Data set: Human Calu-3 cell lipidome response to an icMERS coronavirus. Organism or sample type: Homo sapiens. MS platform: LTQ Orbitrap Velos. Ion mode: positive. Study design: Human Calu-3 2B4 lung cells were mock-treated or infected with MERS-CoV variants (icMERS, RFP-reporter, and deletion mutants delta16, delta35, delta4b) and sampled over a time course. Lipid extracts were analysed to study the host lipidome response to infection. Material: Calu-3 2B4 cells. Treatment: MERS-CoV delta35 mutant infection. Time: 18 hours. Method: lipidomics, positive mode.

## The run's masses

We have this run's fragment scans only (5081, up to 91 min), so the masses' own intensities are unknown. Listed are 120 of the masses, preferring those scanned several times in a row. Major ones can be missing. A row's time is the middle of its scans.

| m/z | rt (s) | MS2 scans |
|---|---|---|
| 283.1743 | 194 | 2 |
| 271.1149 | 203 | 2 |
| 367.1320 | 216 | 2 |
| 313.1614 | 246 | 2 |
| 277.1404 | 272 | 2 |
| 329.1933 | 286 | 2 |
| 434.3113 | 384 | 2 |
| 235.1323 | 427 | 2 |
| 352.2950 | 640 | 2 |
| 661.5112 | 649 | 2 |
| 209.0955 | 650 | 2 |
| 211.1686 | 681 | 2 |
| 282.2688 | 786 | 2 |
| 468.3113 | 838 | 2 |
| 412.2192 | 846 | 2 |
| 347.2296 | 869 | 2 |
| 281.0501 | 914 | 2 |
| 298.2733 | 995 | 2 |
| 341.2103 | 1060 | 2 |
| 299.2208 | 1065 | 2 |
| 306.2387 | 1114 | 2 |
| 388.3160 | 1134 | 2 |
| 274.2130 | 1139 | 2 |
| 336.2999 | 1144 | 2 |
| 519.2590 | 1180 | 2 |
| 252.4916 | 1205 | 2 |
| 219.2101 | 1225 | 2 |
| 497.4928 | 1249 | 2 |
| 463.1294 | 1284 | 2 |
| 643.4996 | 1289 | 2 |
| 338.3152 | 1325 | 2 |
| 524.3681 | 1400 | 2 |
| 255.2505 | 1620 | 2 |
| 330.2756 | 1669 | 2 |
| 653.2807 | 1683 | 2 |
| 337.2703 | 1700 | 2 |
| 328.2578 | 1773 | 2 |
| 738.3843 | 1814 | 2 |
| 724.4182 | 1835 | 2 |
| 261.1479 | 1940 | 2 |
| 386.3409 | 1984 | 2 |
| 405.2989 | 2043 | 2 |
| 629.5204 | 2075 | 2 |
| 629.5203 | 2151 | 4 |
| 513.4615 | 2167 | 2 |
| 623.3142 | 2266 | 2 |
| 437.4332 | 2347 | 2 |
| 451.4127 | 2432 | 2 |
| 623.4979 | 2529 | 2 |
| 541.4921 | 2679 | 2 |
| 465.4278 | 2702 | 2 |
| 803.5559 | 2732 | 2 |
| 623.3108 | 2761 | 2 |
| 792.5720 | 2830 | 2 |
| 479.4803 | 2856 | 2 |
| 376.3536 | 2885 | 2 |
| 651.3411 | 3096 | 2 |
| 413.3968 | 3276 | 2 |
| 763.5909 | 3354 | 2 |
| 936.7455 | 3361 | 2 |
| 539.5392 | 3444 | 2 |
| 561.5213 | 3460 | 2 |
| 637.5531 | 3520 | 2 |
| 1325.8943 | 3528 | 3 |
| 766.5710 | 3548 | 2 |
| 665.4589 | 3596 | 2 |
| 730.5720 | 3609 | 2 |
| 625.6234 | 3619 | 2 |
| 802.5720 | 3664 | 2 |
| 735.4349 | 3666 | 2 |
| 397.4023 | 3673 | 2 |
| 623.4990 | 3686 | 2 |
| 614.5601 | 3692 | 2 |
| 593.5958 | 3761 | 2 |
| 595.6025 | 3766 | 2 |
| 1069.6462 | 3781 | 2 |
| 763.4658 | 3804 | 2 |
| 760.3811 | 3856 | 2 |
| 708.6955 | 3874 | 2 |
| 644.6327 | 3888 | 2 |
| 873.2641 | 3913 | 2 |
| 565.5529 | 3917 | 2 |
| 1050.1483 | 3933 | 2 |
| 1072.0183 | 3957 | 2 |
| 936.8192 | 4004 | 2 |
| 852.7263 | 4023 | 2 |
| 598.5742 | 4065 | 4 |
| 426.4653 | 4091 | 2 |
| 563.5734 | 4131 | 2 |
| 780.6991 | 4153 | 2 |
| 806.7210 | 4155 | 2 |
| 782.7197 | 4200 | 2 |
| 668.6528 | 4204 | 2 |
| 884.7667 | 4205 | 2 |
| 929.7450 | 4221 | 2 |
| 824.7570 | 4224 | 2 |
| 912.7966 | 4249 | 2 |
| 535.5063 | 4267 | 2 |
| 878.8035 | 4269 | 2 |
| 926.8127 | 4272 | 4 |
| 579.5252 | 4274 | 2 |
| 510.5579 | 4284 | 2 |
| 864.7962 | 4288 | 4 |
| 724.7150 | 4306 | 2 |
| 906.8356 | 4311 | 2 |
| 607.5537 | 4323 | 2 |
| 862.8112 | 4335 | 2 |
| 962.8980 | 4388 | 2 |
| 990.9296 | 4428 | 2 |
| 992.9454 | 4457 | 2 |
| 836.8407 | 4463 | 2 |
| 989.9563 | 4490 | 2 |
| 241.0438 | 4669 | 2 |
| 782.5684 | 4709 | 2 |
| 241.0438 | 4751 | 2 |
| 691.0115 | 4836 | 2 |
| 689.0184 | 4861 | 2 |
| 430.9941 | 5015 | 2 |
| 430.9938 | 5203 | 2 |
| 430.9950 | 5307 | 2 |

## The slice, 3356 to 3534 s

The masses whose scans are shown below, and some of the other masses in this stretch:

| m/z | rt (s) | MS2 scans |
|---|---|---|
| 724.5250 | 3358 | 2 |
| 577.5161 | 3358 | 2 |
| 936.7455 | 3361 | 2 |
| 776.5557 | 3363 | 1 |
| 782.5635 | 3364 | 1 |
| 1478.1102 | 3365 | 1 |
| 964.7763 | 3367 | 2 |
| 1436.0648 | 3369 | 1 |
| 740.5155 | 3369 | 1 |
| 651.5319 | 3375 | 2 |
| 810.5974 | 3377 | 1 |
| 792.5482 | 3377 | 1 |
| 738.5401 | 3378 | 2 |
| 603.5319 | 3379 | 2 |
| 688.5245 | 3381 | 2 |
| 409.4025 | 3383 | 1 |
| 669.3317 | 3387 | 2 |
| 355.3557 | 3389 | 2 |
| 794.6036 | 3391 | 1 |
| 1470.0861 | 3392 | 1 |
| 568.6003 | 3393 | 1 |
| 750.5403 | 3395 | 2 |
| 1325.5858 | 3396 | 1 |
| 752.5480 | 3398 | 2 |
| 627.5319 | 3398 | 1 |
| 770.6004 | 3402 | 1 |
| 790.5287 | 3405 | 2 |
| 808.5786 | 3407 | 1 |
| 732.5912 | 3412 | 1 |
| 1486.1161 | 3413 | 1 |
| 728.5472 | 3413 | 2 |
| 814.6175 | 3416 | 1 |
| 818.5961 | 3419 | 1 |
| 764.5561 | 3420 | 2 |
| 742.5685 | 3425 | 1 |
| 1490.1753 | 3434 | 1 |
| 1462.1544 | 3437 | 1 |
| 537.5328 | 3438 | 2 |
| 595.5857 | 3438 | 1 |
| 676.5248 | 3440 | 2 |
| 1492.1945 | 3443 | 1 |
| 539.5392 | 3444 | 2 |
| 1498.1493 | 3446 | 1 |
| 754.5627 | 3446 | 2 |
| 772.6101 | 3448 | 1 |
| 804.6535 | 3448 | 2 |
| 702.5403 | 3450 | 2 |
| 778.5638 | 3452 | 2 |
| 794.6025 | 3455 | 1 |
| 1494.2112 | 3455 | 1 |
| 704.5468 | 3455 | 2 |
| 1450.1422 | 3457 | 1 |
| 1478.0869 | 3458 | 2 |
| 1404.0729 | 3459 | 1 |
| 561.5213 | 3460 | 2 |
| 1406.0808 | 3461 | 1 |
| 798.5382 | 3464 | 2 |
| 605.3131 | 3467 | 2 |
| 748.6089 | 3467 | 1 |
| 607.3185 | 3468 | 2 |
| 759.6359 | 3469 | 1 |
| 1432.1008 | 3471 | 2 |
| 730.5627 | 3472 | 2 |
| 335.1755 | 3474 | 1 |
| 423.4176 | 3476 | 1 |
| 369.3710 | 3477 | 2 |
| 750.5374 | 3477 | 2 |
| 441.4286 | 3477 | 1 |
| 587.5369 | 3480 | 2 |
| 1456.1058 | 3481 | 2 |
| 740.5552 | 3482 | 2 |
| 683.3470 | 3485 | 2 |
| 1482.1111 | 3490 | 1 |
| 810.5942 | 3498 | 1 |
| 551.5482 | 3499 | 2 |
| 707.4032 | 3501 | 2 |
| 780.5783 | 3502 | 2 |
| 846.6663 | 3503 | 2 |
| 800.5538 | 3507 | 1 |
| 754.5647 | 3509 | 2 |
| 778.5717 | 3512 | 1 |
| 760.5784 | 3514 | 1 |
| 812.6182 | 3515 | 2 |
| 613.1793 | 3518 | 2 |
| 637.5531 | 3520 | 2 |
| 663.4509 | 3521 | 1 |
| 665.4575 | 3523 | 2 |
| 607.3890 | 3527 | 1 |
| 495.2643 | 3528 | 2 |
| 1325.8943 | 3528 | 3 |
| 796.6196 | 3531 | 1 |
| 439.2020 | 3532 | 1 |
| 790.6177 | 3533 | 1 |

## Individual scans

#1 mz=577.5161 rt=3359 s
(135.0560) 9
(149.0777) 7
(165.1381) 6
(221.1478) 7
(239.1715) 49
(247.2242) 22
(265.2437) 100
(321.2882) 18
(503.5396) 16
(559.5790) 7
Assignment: Ion formula C37H69O4+; adduct and structure open. This scan alone may not settle the call. Much of the strong signal is not assigned to this ion.

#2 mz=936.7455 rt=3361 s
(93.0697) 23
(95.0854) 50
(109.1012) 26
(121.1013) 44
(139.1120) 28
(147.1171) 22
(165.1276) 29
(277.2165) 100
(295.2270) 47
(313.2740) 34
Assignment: Best ion formula, uncertain: C55H102NO10+.
Peak formulas, by exact mass: 313.2740 C19H37O3+; 295.2270 C18H31O3+; 277.2165 C18H29O2+; 165.1276 C11H17O+; 147.1171 C11H15+; 139.1120 C9H15O+; 121.1013 C9H13+; 109.1012 C8H13+; 95.0854 C7H11+; 93.0697 C7H9+

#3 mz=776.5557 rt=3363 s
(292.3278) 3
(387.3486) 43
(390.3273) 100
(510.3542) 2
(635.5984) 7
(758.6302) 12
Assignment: Tentatively the lipid PE O-40:7 (C45H78NO7P, [M+H]+). This scan alone may not settle the call.
Peak formulas, by exact mass: 387.3486 C23H47O4+

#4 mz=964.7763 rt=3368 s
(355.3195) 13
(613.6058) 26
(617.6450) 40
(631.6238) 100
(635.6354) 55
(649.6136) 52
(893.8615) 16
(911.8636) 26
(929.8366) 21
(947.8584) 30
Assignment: Best ion formula, uncertain: C57H106NO10+. Class: Glycerolipids. This scan alone may not settle the call.
Peak formulas, by exact mass: 649.6136 C42H81O4+; 635.6354 C42H83O3+; 355.3195 C22H43O3+

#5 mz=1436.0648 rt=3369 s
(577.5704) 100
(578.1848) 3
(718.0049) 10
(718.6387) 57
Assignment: Best ion formula, uncertain: C78H153N2O16P2+. Another ion of the same compound would help confirm this. Much of the strong signal is not assigned to this ion.

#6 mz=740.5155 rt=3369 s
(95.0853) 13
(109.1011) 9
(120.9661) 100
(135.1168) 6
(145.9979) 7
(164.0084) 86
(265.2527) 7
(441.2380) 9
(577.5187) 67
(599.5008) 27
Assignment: Ion formula C39H76NNaO8P+; adduct and structure open. Class: Glycerophospholipids.
Peak formulas, by exact mass: 599.5008 C37H68NaO4+ loss of C2H8NO4P; 441.2380 C21H39NaO6P+; 265.2527 C18H33O+; 164.0084 C2H8NNaO4P+; 145.9979 C2H6NNaO3P+; 135.1168 C10H15+; 109.1011 C8H13+; 95.0853 C7H11+

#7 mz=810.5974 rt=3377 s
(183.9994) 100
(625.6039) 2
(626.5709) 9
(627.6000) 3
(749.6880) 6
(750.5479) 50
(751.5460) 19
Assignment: Best ion formula, uncertain: C46H85NO8P+. This scan alone may not settle the call.

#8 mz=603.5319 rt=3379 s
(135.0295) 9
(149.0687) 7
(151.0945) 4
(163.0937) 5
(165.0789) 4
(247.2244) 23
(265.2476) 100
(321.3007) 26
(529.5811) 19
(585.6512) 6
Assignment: Ion formula C39H71O4+; adduct and structure open. This scan alone may not settle the call. Much of the strong signal is not assigned to this ion.

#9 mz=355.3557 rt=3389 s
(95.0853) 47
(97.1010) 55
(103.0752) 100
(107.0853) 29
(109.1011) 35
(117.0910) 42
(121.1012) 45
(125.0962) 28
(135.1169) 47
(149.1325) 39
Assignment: Tentatively Methyl behenate, CCCCCCCCCCCCCCCCCCCCCC(=O)OC or a related isomer (C23H46O2, [M+H]+).
Peak formulas, by exact mass: 149.1325 C11H17+; 135.1169 C10H15+; 125.0962 C8H13O+; 121.1012 C9H13+; 117.0910 C6H13O2+; 109.1011 C8H13+; 107.0853 C8H11+; 103.0752 C5H11O2+; 97.1010 C7H13+; 95.0853 C7H11+
Chance of each structure for C23H46O2 [M+H]+: Methyl behenate, CCCCCCCCCCCCCCCCCCCCCC(=O)OC (0.41); not listed (0.59)

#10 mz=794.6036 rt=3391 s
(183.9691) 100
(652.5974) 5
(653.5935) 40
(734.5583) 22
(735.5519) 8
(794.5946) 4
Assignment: Best ion formula, uncertain: C46H85NO7P+. This scan alone may not settle the call. Much of the strong signal is not assigned to this ion.

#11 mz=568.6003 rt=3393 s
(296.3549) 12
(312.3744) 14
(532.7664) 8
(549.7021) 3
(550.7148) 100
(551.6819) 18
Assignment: Likely inorganic or metal-containing ion.

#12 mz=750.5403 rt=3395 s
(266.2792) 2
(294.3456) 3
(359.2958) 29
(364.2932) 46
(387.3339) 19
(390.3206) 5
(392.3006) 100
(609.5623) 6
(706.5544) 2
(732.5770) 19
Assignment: Best ion formula, uncertain: C43H77NO7P+.

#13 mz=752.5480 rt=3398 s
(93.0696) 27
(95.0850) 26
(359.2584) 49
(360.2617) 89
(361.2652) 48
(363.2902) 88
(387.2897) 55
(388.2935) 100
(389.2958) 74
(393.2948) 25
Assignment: Best ion formula, uncertain: C43H77NO7P+. What was isolated is the M+2 isotope of that ion.

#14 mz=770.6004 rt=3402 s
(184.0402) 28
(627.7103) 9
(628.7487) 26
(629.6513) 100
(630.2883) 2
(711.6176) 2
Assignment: Best ion formula, uncertain: C44H85NO7P+. This scan alone may not settle the call.

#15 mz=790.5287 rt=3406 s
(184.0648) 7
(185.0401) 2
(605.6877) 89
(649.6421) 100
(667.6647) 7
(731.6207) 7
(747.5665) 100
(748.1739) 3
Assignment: Best ion formula, uncertain: C43H78NNaO8P+. This scan alone may not settle the call. Much of the strong signal is not assigned to this ion.

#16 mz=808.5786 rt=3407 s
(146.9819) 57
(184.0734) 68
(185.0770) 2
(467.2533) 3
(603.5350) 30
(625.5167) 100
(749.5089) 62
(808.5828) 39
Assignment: Best ion formula, uncertain: C44H84NNaO8P+. Class: Glycerophospholipids.
Peak formulas, by exact mass: 808.5828 C44H84NNaO8P+ (precursor); 749.5089 C41H75NaO8P+ loss of C3H9N; 146.9819 C2H5NaO4P+

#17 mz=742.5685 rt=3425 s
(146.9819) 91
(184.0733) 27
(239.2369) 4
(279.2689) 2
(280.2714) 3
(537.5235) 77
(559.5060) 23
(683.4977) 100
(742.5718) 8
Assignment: Best ion formula, uncertain: C40H82NNaO7P+. Class: Glycerophospholipids.
Peak formulas, by exact mass: 742.5718 C40H82NNaO7P+ (precursor); 683.4977 C37H73NaO7P+ loss of C3H9N; 559.5060 C35H68NaO3+ loss of C5H14NO4P; 537.5235 C35H69O3+; 146.9819 C2H5NaO4P+

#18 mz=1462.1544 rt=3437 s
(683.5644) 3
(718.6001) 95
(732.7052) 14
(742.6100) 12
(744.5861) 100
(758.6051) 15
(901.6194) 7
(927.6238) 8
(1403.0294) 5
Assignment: Best ion formula, uncertain: C80H164N2NaO14P2+. Another ion of the same compound would help confirm this. Much of the strong signal is not assigned to this ion.

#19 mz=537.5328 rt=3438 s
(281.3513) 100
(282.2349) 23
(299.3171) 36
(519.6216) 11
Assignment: Best ion formula, uncertain: C34H69N2O2+. This scan alone may not settle the call. Much of the strong signal is not assigned to this ion.

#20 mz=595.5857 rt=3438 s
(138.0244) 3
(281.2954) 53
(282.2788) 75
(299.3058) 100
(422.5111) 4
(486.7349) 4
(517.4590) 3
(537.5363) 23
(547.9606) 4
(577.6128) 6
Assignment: Ranked ion formulas (unconfirmed): C36H75N4O2+ 0.27. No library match.

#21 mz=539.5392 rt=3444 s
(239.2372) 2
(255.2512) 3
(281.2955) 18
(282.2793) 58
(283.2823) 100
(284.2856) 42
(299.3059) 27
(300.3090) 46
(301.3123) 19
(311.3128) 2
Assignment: Best ion formula, uncertain: C34H69N2O2+. What was isolated is the M+2 isotope of that ion.

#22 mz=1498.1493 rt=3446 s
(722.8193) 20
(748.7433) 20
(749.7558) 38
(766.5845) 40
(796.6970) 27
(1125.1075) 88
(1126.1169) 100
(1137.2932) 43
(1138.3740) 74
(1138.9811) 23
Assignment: Best ion formula, uncertain: C82H164NO17P2+. What was isolated is the M+1 isotope of that ion.

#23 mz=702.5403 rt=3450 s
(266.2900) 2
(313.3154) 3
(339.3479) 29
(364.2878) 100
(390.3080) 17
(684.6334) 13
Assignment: Best ion formula, uncertain: C39H77NO7P+. This scan alone may not settle the call.

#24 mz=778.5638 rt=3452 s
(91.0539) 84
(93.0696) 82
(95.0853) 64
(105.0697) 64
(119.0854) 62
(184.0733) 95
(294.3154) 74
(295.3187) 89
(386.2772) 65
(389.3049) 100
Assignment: By mass alone: 119.0854 C9H11+, 105.0697 C8H9+, 95.0853 C7H11+, 93.0696 C7H9+, 91.0539 C7H7+. Possible markers: 91.0539 (benzyl or tropylium). No formula scored well. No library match.

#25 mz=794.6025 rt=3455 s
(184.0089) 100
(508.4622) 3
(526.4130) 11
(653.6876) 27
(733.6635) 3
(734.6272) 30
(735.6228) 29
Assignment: Best ion formula, uncertain: C46H85NO7P+. This scan alone may not settle the call.

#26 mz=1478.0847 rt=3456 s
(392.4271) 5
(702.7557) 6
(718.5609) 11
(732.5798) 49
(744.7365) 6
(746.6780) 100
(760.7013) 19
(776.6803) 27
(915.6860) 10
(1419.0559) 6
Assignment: Best ion formula, uncertain: C82H156N2NaO14P2+. Another ion of the same compound would help confirm this. Much of the strong signal is not assigned to this ion.

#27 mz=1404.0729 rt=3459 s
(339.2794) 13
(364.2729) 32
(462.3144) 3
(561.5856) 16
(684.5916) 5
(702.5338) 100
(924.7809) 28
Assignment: Ion formula C78H153N2O14P2+; adduct and structure open. Another ion of the same compound would help confirm this. Much of the strong signal is not assigned to this ion.

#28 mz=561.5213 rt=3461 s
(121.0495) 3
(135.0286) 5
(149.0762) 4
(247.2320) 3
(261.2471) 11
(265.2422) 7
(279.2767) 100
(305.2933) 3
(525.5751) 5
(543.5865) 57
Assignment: Best ion formula, uncertain: C37H69O3+. This scan alone may not settle the call. Much of the strong signal is not assigned to this ion.

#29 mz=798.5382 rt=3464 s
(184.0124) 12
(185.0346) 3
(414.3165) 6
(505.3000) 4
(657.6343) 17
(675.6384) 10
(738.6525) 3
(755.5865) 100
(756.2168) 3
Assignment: Ion formula C45H78NNaO7P+; adduct and structure open. This scan alone may not settle the call. Much of the strong signal is not assigned to this ion.

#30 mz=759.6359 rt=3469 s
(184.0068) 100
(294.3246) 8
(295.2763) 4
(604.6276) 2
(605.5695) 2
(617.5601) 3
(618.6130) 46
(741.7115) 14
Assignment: Best ion formula, uncertain: C43H88N2O6P+.

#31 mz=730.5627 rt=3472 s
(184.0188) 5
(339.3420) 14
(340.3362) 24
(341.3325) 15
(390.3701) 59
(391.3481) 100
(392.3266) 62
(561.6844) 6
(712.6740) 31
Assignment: Best ion formula, uncertain: C41H79NO7P+. What was isolated is the M+2 isotope of that ion.

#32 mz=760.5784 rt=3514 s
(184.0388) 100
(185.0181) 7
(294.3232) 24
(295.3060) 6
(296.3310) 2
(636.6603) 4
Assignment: Tentatively the lipid PC 34:1 (C42H82NO8P, [M+H]+). This scan alone may not settle the call.
Peak formulas, by exact mass: 184.0388 C11H6NO2+

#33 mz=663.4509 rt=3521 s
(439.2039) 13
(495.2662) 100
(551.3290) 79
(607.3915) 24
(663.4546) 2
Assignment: Likely Tris(2,4-di-tert-butylphenyl)phosphate, CC(C)(C)c1ccc(OP(=O)(Oc2ccc(C(C)(C)C)cc2C(C)(C)C)Oc2ccc(C(C)(C)C)cc2C(C)(C)C)c(C(C)(C)C)c1 or a close isomer (C42H63O4P, [M+H]+).
Peak formulas, by exact mass: 663.4546 C42H64O4P+ (precursor); 607.3915 C38H56O4P+ loss of C4H8; 551.3290 C34H48O4P+ loss of C8H16; 495.2662 C30H40O4P+ loss of C12H24; 439.2039 C26H32O4P+
Chance of each structure for C42H63O4P [M+H]+: Tris(2,4-di-tert-butylphenyl)phosphate, CC(C)(C)c1ccc(OP(=O)(Oc2ccc(C(C)(C)C)cc2C(C)(C)C)Oc2ccc(C(C)(C)C)cc2C(C)(C)C)c(C(C)(C)C)c1 (0.40); tris(3,5-ditert-butylphenyl) phosphate, CC(C)(C)c1cc(OP(=O)(Oc2cc(C(C)(C)C)cc(C(C)(C)C)c2)Oc2cc(C(C)(C)C)cc(C(C)(C)C)c2)cc(C(C)(C)C)c1 (0.04); not listed (0.56)

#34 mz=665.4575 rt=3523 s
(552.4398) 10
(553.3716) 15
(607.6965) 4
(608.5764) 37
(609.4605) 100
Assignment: Ion formula C42H64O4P+; adduct and structure open. What was isolated is the M+2 isotope of that ion.

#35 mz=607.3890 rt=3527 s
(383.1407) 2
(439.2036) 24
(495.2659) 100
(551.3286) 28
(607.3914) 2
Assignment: Likely formula C38H55O4P ([M+H]+, ion C38H56O4P+). Class: Organic phosphoric acids and derivatives.
Peak formulas, by exact mass: 607.3914 C38H56O4P+ (precursor); 551.3286 C34H48O4P+ loss of C4H8; 495.2659 C30H40O4P+ loss of C8H16; 439.2036 C26H32O4P+ loss of C12H24
Chance of each structure for C38H55O4P [M+H]+: CC(C)(C)c1ccc(OP(=O)(Oc2ccc(C(C)(C)C)cc2C(C)(C)C)Oc2ccc(C(C)(C)C)cc2C(C)(C)C)cc1 (in silico) (0.16); (2-tert-butylphenyl) bis(2,4-ditert-butylphenyl) phosphate, CC(C)(C)c1ccc(OP(=O)(Oc2ccccc2C(C)(C)C)Oc2ccc(C(C)(C)C)cc2C(C)(C)C)c(C(C)(C)C)c1 (0.04); not listed (0.80)

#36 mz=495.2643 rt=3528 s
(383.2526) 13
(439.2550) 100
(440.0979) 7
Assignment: Ion formula C30H40O4P+; adduct and structure open. This scan alone may not settle the call. Much of the strong signal is not assigned to this ion.

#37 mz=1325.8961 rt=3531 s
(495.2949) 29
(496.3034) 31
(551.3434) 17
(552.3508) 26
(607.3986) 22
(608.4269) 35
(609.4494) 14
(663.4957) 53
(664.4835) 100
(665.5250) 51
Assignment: Best ion formula, uncertain: C84H127O8P2+. Another ion of the same compound would help confirm this. Much of the strong signal is not assigned to this ion.

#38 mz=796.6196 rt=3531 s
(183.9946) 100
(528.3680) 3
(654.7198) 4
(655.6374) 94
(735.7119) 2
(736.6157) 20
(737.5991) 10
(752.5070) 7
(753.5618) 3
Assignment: Best ion formula, uncertain: C46H87NO7P+. This scan alone may not settle the call.
Peak formulas, by exact mass: 736.6157 C45H85O5P+•; 655.6374 C45H83O2+ loss of CH4NO5P

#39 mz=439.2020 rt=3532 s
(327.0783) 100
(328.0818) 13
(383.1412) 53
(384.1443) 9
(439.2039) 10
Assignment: Likely formula C26H31O4P ([M+H]+, ion C26H32O4P+).
Peak formulas, by exact mass: 439.2039 C26H32O4P+ (precursor); 383.1412 C22H24O4P+ loss of C4H8; 327.0783 C18H16O4P+ loss of C8H16

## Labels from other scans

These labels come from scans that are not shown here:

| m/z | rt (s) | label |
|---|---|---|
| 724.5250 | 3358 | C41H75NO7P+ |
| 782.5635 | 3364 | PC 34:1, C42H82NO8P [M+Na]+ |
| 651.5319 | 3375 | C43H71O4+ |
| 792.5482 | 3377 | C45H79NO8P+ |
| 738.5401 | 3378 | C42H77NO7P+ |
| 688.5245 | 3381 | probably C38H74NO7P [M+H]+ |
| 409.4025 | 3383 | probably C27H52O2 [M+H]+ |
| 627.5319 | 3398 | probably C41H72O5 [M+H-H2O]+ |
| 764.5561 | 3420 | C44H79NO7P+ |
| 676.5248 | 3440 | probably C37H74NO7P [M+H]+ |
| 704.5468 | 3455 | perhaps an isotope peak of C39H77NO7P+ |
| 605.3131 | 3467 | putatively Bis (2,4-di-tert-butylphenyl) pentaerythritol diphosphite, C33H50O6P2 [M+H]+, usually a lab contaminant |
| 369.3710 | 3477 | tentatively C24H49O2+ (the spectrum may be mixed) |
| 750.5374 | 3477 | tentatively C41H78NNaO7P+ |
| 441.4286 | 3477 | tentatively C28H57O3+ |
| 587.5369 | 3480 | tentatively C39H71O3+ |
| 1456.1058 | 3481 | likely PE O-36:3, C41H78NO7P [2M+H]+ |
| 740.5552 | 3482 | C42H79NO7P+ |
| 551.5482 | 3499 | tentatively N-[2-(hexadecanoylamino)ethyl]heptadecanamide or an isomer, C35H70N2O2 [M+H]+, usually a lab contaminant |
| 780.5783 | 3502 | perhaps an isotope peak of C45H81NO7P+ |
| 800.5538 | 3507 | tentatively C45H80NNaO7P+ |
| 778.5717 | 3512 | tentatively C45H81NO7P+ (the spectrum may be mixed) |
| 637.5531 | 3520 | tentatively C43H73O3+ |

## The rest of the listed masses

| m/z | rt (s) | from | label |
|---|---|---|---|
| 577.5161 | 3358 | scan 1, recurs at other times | probably C37H69O4+ (the spectrum may be mixed) (perhaps background, or a peak's tail) |
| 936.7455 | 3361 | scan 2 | tentatively C55H102NO10+ |
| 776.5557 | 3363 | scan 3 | tentatively PE O-40:7, C45H78NO7P [M+H]+ |
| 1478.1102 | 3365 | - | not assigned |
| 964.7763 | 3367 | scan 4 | tentatively C57H106NO10+ |
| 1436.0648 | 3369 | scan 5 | tentatively C78H153N2O16P2+ (the spectrum may be mixed) |
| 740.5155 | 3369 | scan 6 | C39H76NNaO8P+ |
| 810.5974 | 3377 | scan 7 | tentatively C46H85NO8P+ |
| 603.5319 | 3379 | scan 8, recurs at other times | probably C39H71O4+ (the spectrum may be mixed) (perhaps background, or a peak's tail) |
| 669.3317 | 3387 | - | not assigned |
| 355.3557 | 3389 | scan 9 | tentatively Methyl behenate or an isomer, C23H46O2 [M+H]+ |
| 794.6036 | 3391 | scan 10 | tentatively C46H85NO7P+ (the spectrum may be mixed) |
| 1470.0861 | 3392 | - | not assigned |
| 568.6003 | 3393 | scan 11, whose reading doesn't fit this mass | not assigned |
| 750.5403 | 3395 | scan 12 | tentatively C43H77NO7P+ |
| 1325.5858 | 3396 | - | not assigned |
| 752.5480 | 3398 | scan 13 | perhaps an isotope peak of C43H77NO7P+ |
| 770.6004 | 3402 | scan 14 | tentatively C44H85NO7P+ |
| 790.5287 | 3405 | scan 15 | tentatively C43H78NNaO8P+ (the spectrum may be mixed) |
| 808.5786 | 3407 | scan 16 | tentatively C44H84NNaO8P+ |
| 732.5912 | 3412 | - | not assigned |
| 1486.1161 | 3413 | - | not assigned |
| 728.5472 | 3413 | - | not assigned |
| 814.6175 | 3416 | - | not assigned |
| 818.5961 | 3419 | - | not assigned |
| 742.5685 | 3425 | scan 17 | tentatively C40H82NNaO7P+ |
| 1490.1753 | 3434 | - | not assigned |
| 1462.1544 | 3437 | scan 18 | tentatively C80H164N2NaO14P2+ (the spectrum may be mixed) |
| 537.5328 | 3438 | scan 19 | tentatively C34H69N2O2+ (the spectrum may be mixed) |
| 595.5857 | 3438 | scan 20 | not assigned |
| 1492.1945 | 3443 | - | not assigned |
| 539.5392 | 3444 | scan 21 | perhaps an isotope peak of C34H69N2O2+ |
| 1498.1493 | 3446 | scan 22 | perhaps an isotope peak of C82H164NO17P2+ |
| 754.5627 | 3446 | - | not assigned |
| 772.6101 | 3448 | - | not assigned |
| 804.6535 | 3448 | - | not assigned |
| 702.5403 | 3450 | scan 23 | tentatively C39H77NO7P+ |
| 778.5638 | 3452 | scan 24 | not assigned |
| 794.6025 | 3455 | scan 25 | tentatively C46H85NO7P+ |
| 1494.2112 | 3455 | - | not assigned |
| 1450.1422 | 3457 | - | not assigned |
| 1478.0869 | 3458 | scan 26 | tentatively C82H156N2NaO14P2+ (the spectrum may be mixed) |
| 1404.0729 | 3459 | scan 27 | probably C78H153N2O14P2+ (the spectrum may be mixed) |
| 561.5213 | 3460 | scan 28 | tentatively C37H69O3+ (the spectrum may be mixed) |
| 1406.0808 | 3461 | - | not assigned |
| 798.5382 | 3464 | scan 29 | probably C45H78NNaO7P+ (the spectrum may be mixed) |
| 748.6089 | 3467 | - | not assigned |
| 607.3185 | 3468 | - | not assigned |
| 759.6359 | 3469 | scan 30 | tentatively C43H88N2O6P+ |
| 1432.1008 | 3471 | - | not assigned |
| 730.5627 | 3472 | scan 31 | perhaps an isotope peak of C41H79NO7P+ |
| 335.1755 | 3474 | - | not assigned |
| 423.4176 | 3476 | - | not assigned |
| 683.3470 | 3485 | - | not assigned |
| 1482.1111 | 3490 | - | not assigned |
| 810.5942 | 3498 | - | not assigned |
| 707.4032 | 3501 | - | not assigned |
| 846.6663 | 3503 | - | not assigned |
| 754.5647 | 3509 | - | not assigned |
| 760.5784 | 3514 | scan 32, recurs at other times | tentatively PC 34:1, C42H82NO8P [M+H]+ (perhaps background, or a peak's tail) |
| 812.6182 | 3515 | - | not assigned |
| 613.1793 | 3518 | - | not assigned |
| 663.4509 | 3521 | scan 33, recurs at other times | likely Tris(2,4-di-tert-butylphenyl)phosphate or an isomer, C42H63O4P [M+H]+, usually a lab contaminant (perhaps background, or a peak's tail) |
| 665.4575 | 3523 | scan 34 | perhaps an isotope peak of C42H64O4P+ |
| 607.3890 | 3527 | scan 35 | probably C38H55O4P [M+H]+ |
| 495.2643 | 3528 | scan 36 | probably C30H40O4P+ (the spectrum may be mixed) |
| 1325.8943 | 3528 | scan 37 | tentatively C84H127O8P2+ (the spectrum may be mixed) |
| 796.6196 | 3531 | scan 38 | tentatively C46H87NO7P+ |
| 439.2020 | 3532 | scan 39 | probably C26H31O4P [M+H]+ |
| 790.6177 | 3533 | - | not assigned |